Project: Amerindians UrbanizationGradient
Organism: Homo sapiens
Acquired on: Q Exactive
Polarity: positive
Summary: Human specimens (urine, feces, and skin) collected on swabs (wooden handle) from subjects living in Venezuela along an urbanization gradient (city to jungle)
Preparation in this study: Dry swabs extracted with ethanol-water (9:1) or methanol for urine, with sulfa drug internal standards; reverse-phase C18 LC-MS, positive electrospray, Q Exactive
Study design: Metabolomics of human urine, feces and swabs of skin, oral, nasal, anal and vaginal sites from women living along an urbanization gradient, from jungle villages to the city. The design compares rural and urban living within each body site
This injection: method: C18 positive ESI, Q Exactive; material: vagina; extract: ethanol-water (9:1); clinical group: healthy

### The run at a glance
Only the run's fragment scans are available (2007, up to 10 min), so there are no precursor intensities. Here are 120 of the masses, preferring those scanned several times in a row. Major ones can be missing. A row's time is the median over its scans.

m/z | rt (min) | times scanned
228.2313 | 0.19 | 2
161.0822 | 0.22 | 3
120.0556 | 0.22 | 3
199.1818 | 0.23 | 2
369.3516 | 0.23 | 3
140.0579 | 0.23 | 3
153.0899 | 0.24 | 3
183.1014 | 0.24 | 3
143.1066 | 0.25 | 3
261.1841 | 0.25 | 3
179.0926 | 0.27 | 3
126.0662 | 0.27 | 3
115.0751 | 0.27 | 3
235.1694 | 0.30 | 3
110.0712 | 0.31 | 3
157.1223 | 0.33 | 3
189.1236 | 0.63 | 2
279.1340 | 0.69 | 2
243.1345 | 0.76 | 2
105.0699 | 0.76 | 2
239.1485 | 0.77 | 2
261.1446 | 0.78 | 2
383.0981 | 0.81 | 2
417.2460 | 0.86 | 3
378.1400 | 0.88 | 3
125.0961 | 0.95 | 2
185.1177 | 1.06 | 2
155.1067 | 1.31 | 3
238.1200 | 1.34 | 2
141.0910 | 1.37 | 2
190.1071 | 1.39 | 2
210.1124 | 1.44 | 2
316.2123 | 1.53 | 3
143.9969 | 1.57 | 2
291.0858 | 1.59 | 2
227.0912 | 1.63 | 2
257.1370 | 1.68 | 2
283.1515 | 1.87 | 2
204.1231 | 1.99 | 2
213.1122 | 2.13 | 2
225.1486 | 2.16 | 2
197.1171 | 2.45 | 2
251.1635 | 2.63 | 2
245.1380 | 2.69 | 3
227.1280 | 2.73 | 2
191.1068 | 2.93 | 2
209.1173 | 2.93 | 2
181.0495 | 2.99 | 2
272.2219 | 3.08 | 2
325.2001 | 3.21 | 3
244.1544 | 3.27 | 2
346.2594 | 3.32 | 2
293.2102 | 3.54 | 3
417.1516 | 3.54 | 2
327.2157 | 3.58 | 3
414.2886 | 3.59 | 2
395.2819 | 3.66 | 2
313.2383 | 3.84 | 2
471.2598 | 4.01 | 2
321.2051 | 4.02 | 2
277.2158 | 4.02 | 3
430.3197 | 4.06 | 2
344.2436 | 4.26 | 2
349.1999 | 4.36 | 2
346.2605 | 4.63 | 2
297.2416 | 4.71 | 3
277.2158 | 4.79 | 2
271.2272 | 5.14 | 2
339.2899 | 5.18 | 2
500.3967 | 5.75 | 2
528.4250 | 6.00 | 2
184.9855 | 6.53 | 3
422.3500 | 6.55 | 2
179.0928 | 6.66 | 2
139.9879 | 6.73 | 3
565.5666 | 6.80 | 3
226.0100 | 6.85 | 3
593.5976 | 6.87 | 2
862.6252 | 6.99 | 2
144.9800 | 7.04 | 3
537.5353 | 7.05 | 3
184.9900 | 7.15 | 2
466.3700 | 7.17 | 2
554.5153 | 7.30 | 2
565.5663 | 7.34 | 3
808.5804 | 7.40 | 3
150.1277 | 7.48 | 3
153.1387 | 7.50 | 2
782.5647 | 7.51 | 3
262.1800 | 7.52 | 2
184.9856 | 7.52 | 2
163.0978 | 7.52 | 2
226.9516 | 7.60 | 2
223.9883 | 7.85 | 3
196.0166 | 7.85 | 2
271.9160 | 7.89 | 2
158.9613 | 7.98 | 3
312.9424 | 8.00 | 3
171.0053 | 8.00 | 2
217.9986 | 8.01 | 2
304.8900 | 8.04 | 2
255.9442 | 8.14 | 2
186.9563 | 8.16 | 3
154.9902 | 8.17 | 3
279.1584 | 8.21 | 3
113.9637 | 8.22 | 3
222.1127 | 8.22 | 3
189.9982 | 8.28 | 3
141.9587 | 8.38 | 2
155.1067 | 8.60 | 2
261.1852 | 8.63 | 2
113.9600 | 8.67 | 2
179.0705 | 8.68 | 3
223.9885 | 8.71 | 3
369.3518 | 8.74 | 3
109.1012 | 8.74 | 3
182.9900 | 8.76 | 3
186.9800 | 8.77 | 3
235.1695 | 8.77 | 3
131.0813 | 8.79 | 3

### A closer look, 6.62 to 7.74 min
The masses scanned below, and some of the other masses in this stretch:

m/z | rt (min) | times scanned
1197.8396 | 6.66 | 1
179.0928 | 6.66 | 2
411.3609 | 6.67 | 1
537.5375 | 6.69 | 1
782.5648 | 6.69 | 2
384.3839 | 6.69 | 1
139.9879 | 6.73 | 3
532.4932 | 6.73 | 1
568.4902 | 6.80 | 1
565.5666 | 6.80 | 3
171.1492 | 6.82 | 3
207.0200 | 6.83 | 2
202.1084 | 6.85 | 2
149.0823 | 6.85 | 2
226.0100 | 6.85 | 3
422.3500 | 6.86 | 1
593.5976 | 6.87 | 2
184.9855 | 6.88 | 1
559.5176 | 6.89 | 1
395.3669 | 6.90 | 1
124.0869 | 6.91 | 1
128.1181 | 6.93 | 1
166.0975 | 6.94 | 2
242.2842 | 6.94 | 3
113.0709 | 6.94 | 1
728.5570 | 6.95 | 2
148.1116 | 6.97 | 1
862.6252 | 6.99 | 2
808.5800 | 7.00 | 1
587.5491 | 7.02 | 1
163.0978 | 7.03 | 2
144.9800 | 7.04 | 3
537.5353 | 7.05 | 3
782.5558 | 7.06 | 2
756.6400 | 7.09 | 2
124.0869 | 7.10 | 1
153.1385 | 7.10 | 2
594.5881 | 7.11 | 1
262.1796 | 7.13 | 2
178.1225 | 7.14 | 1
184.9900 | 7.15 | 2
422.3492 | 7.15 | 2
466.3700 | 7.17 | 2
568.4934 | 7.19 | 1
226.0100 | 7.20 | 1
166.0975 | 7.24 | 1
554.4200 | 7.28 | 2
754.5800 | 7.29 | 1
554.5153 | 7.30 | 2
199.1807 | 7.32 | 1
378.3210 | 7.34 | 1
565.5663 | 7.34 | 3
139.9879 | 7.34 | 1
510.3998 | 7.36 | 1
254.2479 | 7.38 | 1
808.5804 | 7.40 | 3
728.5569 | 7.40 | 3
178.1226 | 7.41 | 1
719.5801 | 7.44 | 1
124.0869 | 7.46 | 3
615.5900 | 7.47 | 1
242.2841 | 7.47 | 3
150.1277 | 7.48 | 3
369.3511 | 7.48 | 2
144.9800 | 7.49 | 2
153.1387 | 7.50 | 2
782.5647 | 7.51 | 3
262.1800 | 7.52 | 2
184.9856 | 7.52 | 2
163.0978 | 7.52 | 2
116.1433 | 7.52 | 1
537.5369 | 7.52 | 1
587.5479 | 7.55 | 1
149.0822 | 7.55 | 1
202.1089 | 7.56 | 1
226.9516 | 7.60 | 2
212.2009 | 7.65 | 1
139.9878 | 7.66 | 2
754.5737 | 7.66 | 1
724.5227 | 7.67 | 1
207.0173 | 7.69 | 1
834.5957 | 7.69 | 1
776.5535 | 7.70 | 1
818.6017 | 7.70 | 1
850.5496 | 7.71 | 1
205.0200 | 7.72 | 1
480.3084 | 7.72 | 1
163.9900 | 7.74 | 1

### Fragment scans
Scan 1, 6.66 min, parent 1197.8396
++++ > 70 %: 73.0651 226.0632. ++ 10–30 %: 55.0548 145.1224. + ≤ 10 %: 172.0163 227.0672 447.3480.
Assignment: Fragments with one fitting formula: 73.0651 C4H9O+, 55.0548 C4H7+. No confident formula. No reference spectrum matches.

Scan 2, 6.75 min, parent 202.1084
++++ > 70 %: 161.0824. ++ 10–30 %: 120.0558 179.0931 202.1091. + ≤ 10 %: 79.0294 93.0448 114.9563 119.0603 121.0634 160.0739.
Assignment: Fragments: 161.0824 C8H9N4+, 120.0558 C6H6N3+, 93.0448 C5H5N2+. Ion formula C10H12N5+; adduct and structure open.

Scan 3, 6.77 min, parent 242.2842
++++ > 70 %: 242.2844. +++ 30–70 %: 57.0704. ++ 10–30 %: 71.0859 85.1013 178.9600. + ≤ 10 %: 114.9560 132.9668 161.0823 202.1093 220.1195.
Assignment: Assigned ions: 71.0859 C5H11+, 57.0704 C4H9+. Ion formula C16H36N+; adduct and structure open. Likely class: Organonitrogen compounds.

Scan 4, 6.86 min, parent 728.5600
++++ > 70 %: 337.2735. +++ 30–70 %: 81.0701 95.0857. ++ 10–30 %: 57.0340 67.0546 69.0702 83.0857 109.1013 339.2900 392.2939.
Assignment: Fragments: 339.2900 C21H39O3+, 337.2735 C21H37O3+, 95.0857 C7H11+, 81.0701 C6H9+. Ion formula C41H79NO7P+; adduct and structure open. Likely class: Glycerophospholipids.

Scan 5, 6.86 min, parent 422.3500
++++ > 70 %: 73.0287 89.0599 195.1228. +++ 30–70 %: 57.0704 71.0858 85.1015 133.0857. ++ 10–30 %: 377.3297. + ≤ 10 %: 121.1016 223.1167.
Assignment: C22H48NO6+; most likely C22H44O6 as [M+NH4]+. No structure assigned. Likely class: Carboxylic acids and derivatives.
Ranked candidates for C22H44O6 [M+NH4]+: CCCCCCCCCCCCCOCCOCCOCCOCCOC=O (in silico), p=0.20; none of these, p=0.80

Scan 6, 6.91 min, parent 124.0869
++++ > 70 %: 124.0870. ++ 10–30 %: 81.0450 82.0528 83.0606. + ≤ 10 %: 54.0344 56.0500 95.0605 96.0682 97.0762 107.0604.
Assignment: Assigned product ions: 83.0606 C4H7N2+, 81.0450 C4H5N2+, 56.0500 C3H6N+. Ion formula C6H10N3+; adduct and structure open.

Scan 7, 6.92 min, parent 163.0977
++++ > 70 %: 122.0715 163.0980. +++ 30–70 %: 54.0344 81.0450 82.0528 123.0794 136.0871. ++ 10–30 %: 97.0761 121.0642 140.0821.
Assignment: Ion formula C8H11N4+; adduct and structure open.

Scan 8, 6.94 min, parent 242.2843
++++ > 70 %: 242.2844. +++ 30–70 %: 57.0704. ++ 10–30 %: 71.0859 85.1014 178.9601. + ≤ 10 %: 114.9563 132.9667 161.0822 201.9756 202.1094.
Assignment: Peaks explained: 85.1014 C6H13+, 71.0859 C5H11+, 57.0704 C4H9+. Ion formula C16H36N+; adduct and structure open. Likely class: Organonitrogen compounds.

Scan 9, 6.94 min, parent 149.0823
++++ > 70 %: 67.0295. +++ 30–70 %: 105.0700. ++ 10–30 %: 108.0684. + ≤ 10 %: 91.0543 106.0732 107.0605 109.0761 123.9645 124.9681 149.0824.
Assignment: Assigned ions: 109.0761 C6H9N2+, 107.0605 C6H7N2+, 67.0295 C3H3N2+. Ion formula C7H9N4+; adduct and structure open.
Ranked candidates for C7H8N4 [M+H]+: (2,6-dimethylpyrimidin-4-yl)cyanamide, Cc1cc(NC#N)nc(C)n1, p=0.44; (4,6-Dimethylpyrimidin-2-yl)cyanamide, Cc1cc(C)nc(NC#N)n1, p=0.12; 5,7-dimethyl-[1,2,4]triazolo[1,5-a]pyrimidine, Cc1cc(C)n2ncnc2n1, p=0.09; none of these, p=0.35

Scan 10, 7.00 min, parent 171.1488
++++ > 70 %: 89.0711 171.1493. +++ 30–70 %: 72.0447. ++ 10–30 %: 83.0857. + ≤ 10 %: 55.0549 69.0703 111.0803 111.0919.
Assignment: Assigned ions: 89.0711 C3H9N2O+, 83.0857 C6H11+, 72.0447 C3H6NO+, 55.0549 C4H7+. C9H19N2O+; most likely C9H18N2O as [M+H]+. No structure assigned.
Ranked candidates for C9H18N2O [M+H]+: 3-Cyclohexyl-1,1-dimethylurea, CN(C)C(=O)NC1CCCCC1, p=0.28; none of these, p=0.72

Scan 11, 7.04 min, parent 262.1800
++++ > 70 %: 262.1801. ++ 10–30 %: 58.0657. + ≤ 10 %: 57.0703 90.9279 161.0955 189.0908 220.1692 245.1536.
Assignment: Assigned product ions: 58.0657 C3H8N+, 57.0703 C4H9+. Ion formula C16H24NO2+; adduct and structure open.

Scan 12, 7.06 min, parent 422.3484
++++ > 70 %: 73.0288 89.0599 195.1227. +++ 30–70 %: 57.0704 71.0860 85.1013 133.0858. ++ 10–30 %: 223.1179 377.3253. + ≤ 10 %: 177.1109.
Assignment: Assigned ions: 377.3253 C21H45O5+, 195.1227 C8H19O5+, 85.1013 C6H13+, 73.0288 C3H5O2+, 71.0860 C5H11+, 57.0704 C4H9+. C22H48NO6+; most likely C22H44O6 as [M+NH4]+. No structure assigned. Likely class: Carboxylic acids and derivatives.
Ranked candidates for C22H44O6 [M+NH4]+: CCCCCCCCCCCCCOCCOCCOCCOCCOC=O (in silico), p=0.20; none of these, p=0.80

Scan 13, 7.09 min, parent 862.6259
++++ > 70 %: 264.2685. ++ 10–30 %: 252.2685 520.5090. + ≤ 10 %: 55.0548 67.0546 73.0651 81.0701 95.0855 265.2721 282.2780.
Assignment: Characteristic ions: 264.2685 d18:1 sphingoid base. Tentative: Hex2Cer 18:1;O2/16:0 (C46H87NO13, [M+H]+).

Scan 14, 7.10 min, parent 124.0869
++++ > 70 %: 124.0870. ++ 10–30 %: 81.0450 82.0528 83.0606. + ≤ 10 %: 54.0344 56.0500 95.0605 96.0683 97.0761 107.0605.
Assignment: Assigned ions: 83.0606 C4H7N2+, 81.0450 C4H5N2+, 56.0500 C3H6N+, 54.0344 C3H4N+. Ion formula C6H10N3+; adduct and structure open.

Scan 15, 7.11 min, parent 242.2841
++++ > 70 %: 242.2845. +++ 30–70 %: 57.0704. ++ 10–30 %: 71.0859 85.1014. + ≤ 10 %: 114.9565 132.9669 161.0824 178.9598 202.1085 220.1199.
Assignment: Fragment formulas: 85.1014 C6H13+, 71.0859 C5H11+, 57.0704 C4H9+. Ion formula C16H36N+; adduct and structure open. Likely class: Organonitrogen compounds. May be an in-source fragment.

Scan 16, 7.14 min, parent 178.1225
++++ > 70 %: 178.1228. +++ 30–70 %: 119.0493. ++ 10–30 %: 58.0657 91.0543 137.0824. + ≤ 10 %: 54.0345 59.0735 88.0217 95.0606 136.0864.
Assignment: Peaks explained: 119.0493 C8H7O+, 91.0543 C7H7+, 58.0657 C3H8N+. Ion formula C11H16NO+; adduct and structure open.
Ranked candidates for C11H16NO [M]+: trimethyl(phenacyl)azanium, C[N+](C)(C)CC(=O)c1ccccc1, p=0.45; (4-formylphenyl)methyl-trimethylazanium, C[N+](C)(C)Cc1ccc(C=O)cc1, p=0.07; trimethyl-(2-oxo-1-phenylethyl)azanium, C[N+](C)(C)C(C=O)c1ccccc1, p=0.04; none of these, p=0.44

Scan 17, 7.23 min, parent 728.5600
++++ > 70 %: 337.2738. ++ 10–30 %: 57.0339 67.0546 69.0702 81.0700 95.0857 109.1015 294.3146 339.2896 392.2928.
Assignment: Assigned product ions: 392.2928 C20H43NO4P+, 337.2738 C21H37O3+, 95.0857 C7H11+. Ion formula C41H79NO7P+; adduct and structure open. Likely class: Glycerophospholipids.

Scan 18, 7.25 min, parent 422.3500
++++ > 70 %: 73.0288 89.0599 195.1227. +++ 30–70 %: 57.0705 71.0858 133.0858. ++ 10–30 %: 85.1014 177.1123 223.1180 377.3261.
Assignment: Fragments: 195.1227 C8H19O5+, 73.0288 C3H5O2+. C22H48NO6+; most likely C22H44O6 as [M+NH4]+. No structure assigned. Likely class: Carboxylic acids and derivatives.
Ranked candidates for C22H44O6 [M+NH4]+: CCCCCCCCCCCCCOCCOCCOCCOCCOC=O (in silico), p=0.20; none of these, p=0.80

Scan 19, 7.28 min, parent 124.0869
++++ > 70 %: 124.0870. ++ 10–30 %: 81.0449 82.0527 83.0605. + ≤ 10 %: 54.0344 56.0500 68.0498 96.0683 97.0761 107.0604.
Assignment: Assigned product ions: 107.0604 C6H7N2+, 97.0761 C5H9N2+, 83.0605 C4H7N2+, 81.0449 C4H5N2+, 56.0500 C3H6N+, 54.0344 C3H4N+. Ion formula C6H10N3+; adduct and structure open.

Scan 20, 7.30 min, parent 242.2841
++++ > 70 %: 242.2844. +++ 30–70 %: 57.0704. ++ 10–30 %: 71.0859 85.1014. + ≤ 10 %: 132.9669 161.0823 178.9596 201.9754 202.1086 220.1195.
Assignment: Assigned product ions: 71.0859 C5H11+, 57.0704 C4H9+. Ion formula C16H36N+; adduct and structure open. Likely class: Organonitrogen compounds. May be an in-source fragment.

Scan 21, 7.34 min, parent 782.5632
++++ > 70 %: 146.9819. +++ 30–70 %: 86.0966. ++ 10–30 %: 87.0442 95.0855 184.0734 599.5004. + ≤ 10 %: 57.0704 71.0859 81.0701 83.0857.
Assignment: Lipid PC 34:1 (C42H82NO8P, [M+Na]+); chains and positions are not fixed.

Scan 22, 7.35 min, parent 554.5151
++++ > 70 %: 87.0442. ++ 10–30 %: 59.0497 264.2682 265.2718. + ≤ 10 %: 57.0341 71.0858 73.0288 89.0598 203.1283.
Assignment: Peaks explained: 264.2682 C18H34N+, 87.0442 C4H7O2+, 59.0497 C3H7O+. Tentative composition C34H68NO4+.

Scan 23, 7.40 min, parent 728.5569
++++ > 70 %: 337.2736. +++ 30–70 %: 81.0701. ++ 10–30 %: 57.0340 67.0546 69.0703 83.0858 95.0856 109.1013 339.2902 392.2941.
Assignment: Assigned ions: 337.2736 C21H37O3+, 95.0856 C7H11+, 81.0701 C6H9+. Ion formula C41H79NO7P+; adduct and structure open.

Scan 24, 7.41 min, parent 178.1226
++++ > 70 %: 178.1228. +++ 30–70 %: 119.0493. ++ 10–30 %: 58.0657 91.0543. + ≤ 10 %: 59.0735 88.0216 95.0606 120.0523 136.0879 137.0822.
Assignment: Assigned ions: 119.0493 C8H7O+, 91.0543 C7H7+, 58.0657 C3H8N+. Ion formula C11H16NO+; adduct and structure open.
Ranked candidates for C11H16NO [M]+: trimethyl(phenacyl)azanium, C[N+](C)(C)CC(=O)c1ccccc1, p=0.45; (4-formylphenyl)methyl-trimethylazanium, C[N+](C)(C)Cc1ccc(C=O)cc1, p=0.07; trimethyl-(2-oxo-1-phenylethyl)azanium, C[N+](C)(C)C(C=O)c1ccccc1, p=0.04; none of these, p=0.44

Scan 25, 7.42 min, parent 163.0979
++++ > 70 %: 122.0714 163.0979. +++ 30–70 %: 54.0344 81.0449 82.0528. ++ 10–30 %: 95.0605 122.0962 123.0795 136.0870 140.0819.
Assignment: Ion formula C8H11N4+; adduct and structure open.

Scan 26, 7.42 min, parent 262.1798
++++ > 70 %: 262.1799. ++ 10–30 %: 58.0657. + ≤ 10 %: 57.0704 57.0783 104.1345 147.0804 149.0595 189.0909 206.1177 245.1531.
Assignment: Fragments: 189.0909 C12H13O2+, 58.0657 C3H8N+, 57.0704 C4H9+. Ion formula C16H24NO2+; adduct and structure open.

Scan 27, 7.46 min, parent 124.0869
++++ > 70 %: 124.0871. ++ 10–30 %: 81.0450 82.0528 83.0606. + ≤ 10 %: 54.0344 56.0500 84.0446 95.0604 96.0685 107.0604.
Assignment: Fragments: 83.0606 C4H7N2+, 81.0450 C4H5N2+, 56.0500 C3H6N+. Ion formula C6H10N3+; adduct and structure open.

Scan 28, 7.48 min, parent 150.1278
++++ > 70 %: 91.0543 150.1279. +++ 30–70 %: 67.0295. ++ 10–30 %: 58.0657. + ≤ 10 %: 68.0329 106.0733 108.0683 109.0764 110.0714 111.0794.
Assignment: Assigned ions: 91.0543 C7H7+, 58.0657 C3H8N+. Ion formula C10H16N+; adduct and structure open. Likely class: Benzene and substituted derivatives.

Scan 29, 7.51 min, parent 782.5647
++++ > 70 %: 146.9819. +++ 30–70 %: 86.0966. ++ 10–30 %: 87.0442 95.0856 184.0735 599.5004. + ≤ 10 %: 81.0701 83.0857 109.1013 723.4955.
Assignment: Assigned product ions: 599.5004 C37H68NaO4+, 146.9819 C2H5NaO4P+, 95.0856 C7H11+, 87.0442 C4H7O2+, 86.0966 C5H12N+, 81.0701 C6H9+. Tentative composition C42H82NNaO8P+.

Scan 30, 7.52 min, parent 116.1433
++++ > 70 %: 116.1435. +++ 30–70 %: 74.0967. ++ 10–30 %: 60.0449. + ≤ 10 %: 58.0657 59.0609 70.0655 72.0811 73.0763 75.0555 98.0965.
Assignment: Peaks explained: 74.0967 C4H12N+, 72.0811 C4H10N+. C7H18N+; most likely C7H17N as [M+H]+. No structure assigned. Likely class: Organonitrogen compounds.

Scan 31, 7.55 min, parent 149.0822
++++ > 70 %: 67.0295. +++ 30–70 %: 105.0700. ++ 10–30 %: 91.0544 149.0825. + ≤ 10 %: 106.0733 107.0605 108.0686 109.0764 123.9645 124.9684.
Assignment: Assigned ions: 109.0764 C6H9N2+, 107.0605 C6H7N2+, 67.0295 C3H3N2+. Ion formula C7H9N4+; adduct and structure open.
Ranked candidates for C7H8N4 [M+H]+: (2,6-dimethylpyrimidin-4-yl)cyanamide, Cc1cc(NC#N)nc(C)n1, p=0.44; (4,6-Dimethylpyrimidin-2-yl)cyanamide, Cc1cc(C)nc(NC#N)n1, p=0.12; 5,7-dimethyl-[1,2,4]triazolo[1,5-a]pyrimidine, Cc1cc(C)n2ncnc2n1, p=0.09; none of these, p=0.35

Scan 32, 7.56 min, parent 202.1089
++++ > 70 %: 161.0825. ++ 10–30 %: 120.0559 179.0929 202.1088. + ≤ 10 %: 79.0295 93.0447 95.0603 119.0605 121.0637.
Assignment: Assigned ions: 161.0825 C8H9N4+, 120.0559 C6H6N3+, 93.0447 C5H5N2+. Ion formula C10H12N5+; adduct and structure open.

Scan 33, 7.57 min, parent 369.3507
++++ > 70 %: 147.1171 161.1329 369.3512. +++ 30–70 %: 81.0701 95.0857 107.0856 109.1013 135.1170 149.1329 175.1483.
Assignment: Fragments: 161.1329 C12H17+, 147.1171 C11H15+, 135.1170 C10H15+, 109.1013 C8H13+, 95.0857 C7H11+, 81.0701 C6H9+. Ion formula C27H45+; adduct and structure open. Likely class: Steroids and steroid derivatives.

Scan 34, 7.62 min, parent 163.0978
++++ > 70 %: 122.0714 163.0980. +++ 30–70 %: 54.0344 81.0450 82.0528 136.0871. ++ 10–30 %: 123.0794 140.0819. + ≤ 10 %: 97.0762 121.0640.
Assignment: Assigned product ions: 136.0871 C7H10N3+, 122.0714 C6H8N3+, 81.0450 C4H5N2+, 54.0344 C3H4N+. Ion formula C8H11N4+; adduct and structure open.

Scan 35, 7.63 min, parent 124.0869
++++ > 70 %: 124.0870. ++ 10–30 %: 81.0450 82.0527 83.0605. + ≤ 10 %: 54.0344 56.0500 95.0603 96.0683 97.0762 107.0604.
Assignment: Assigned product ions: 83.0605 C4H7N2+, 81.0450 C4H5N2+. Ion formula C6H10N3+; adduct and structure open.

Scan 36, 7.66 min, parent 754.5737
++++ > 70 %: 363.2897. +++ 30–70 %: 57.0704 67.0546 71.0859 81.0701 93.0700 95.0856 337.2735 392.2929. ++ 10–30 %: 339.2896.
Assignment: Ion formula C43H81NO7P+; adduct and structure open.

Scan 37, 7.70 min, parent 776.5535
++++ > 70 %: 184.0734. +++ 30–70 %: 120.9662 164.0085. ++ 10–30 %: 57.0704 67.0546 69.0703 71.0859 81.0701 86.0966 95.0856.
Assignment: Tentative composition C43H80NNaO7P+.

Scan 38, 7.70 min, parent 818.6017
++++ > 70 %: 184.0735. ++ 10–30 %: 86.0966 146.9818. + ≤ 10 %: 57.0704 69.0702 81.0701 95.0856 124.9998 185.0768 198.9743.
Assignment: Peaks explained: 184.0735 C5H15NO4P+, 86.0966 C5H12N+. C48H85NO7P+; most likely C48H84NO7P as [M+H]+. No structure assigned. Likely class: Glycerophospholipids.

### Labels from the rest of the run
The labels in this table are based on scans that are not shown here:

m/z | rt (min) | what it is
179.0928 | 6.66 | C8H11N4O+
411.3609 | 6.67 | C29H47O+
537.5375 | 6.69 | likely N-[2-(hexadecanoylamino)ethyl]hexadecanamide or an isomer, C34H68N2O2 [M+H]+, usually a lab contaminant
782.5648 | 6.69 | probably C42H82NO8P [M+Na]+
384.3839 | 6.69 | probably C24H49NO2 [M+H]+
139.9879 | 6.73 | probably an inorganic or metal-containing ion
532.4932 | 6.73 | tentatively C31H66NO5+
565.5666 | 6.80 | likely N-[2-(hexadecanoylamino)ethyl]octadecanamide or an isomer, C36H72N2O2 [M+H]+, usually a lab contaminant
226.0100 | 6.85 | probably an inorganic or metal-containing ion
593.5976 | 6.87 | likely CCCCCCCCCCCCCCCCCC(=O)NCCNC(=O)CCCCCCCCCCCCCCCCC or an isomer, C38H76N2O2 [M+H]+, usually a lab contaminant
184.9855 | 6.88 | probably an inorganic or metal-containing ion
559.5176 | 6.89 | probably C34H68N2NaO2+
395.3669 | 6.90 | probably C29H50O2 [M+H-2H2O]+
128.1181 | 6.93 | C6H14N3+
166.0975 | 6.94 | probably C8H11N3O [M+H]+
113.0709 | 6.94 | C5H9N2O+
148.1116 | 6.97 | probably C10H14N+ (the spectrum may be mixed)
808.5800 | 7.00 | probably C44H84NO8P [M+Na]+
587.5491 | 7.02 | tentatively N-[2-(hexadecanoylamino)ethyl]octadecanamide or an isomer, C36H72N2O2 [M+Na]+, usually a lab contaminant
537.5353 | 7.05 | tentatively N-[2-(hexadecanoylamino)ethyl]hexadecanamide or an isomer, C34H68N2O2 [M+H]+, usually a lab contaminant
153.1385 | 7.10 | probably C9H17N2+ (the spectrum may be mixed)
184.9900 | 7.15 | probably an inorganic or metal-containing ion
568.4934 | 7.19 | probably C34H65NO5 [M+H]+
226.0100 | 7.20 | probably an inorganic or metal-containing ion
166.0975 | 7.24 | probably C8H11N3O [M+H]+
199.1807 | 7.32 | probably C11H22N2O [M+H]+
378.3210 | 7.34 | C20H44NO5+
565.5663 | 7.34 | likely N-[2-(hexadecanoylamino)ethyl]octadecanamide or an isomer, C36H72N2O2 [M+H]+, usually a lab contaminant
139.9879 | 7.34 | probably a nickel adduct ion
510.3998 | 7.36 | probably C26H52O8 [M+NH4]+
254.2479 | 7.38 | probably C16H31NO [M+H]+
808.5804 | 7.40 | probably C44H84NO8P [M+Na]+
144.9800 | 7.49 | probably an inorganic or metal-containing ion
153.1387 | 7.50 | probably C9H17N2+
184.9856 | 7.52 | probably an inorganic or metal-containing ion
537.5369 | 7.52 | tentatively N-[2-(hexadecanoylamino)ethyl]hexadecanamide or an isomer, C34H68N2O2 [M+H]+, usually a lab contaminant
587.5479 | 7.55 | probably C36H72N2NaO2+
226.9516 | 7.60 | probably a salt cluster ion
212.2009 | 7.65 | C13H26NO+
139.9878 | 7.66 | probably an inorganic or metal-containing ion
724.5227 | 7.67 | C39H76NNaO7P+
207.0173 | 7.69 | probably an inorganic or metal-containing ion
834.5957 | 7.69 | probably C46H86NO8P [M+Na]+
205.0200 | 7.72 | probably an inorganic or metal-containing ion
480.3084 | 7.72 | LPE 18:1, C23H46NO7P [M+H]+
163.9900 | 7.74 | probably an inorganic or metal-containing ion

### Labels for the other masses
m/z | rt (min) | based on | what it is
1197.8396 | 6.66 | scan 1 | unassigned
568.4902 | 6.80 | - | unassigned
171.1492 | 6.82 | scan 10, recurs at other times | probably C9H18N2O [M+H]+ (perhaps background, or a peak's tail)
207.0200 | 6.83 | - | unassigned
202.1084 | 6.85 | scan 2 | C10H12N5+
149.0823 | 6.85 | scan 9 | C7H9N4+
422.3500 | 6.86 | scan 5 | probably C22H44O6 [M+NH4]+
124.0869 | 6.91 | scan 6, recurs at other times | C6H10N3+ (perhaps background, or a peak's tail)
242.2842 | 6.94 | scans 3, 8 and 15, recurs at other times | C16H36N+ (perhaps background, or a peak's tail)
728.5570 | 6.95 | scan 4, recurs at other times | C41H79NO7P+ (perhaps background, or a peak's tail)
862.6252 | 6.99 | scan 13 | tentatively Hex2Cer 18:1;O2/16:0 or an isomer, C46H87NO13 [M+H]+
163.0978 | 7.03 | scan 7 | C8H11N4+
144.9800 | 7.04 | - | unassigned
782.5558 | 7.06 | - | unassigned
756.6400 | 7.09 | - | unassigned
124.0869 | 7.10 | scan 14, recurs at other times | C6H10N3+ (perhaps background, or a peak's tail)
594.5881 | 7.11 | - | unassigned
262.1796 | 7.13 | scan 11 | C16H24NO2+
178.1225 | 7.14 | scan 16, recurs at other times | C11H16NO+ (perhaps background, or a peak's tail)
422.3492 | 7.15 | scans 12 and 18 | probably C22H44O6 [M+NH4]+
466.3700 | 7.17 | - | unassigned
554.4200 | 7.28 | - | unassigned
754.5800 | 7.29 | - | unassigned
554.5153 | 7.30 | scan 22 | tentatively C34H68NO4+
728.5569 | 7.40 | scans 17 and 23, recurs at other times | C41H79NO7P+ (perhaps background, or a peak's tail)
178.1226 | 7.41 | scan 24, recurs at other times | C11H16NO+ (perhaps background, or a peak's tail)
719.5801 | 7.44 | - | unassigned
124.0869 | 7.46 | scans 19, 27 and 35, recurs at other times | C6H10N3+ (perhaps background, or a peak's tail)
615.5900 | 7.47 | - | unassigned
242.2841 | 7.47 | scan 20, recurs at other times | C16H36N+ (perhaps background, or a peak's tail)
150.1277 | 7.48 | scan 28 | C10H16N+
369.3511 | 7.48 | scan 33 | C27H45+
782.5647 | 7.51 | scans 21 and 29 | PC 34:1, C42H82NO8P [M+Na]+
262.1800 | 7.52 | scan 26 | C16H24NO2+
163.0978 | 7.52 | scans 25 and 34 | C8H11N4+
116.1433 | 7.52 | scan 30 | probably C7H17N [M+H]+
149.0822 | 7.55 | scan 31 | C7H9N4+
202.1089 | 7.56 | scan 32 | C10H12N5+
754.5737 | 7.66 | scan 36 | C43H81NO7P+
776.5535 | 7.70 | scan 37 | tentatively C43H80NNaO7P+
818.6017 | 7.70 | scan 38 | probably C48H84NO7P [M+H]+
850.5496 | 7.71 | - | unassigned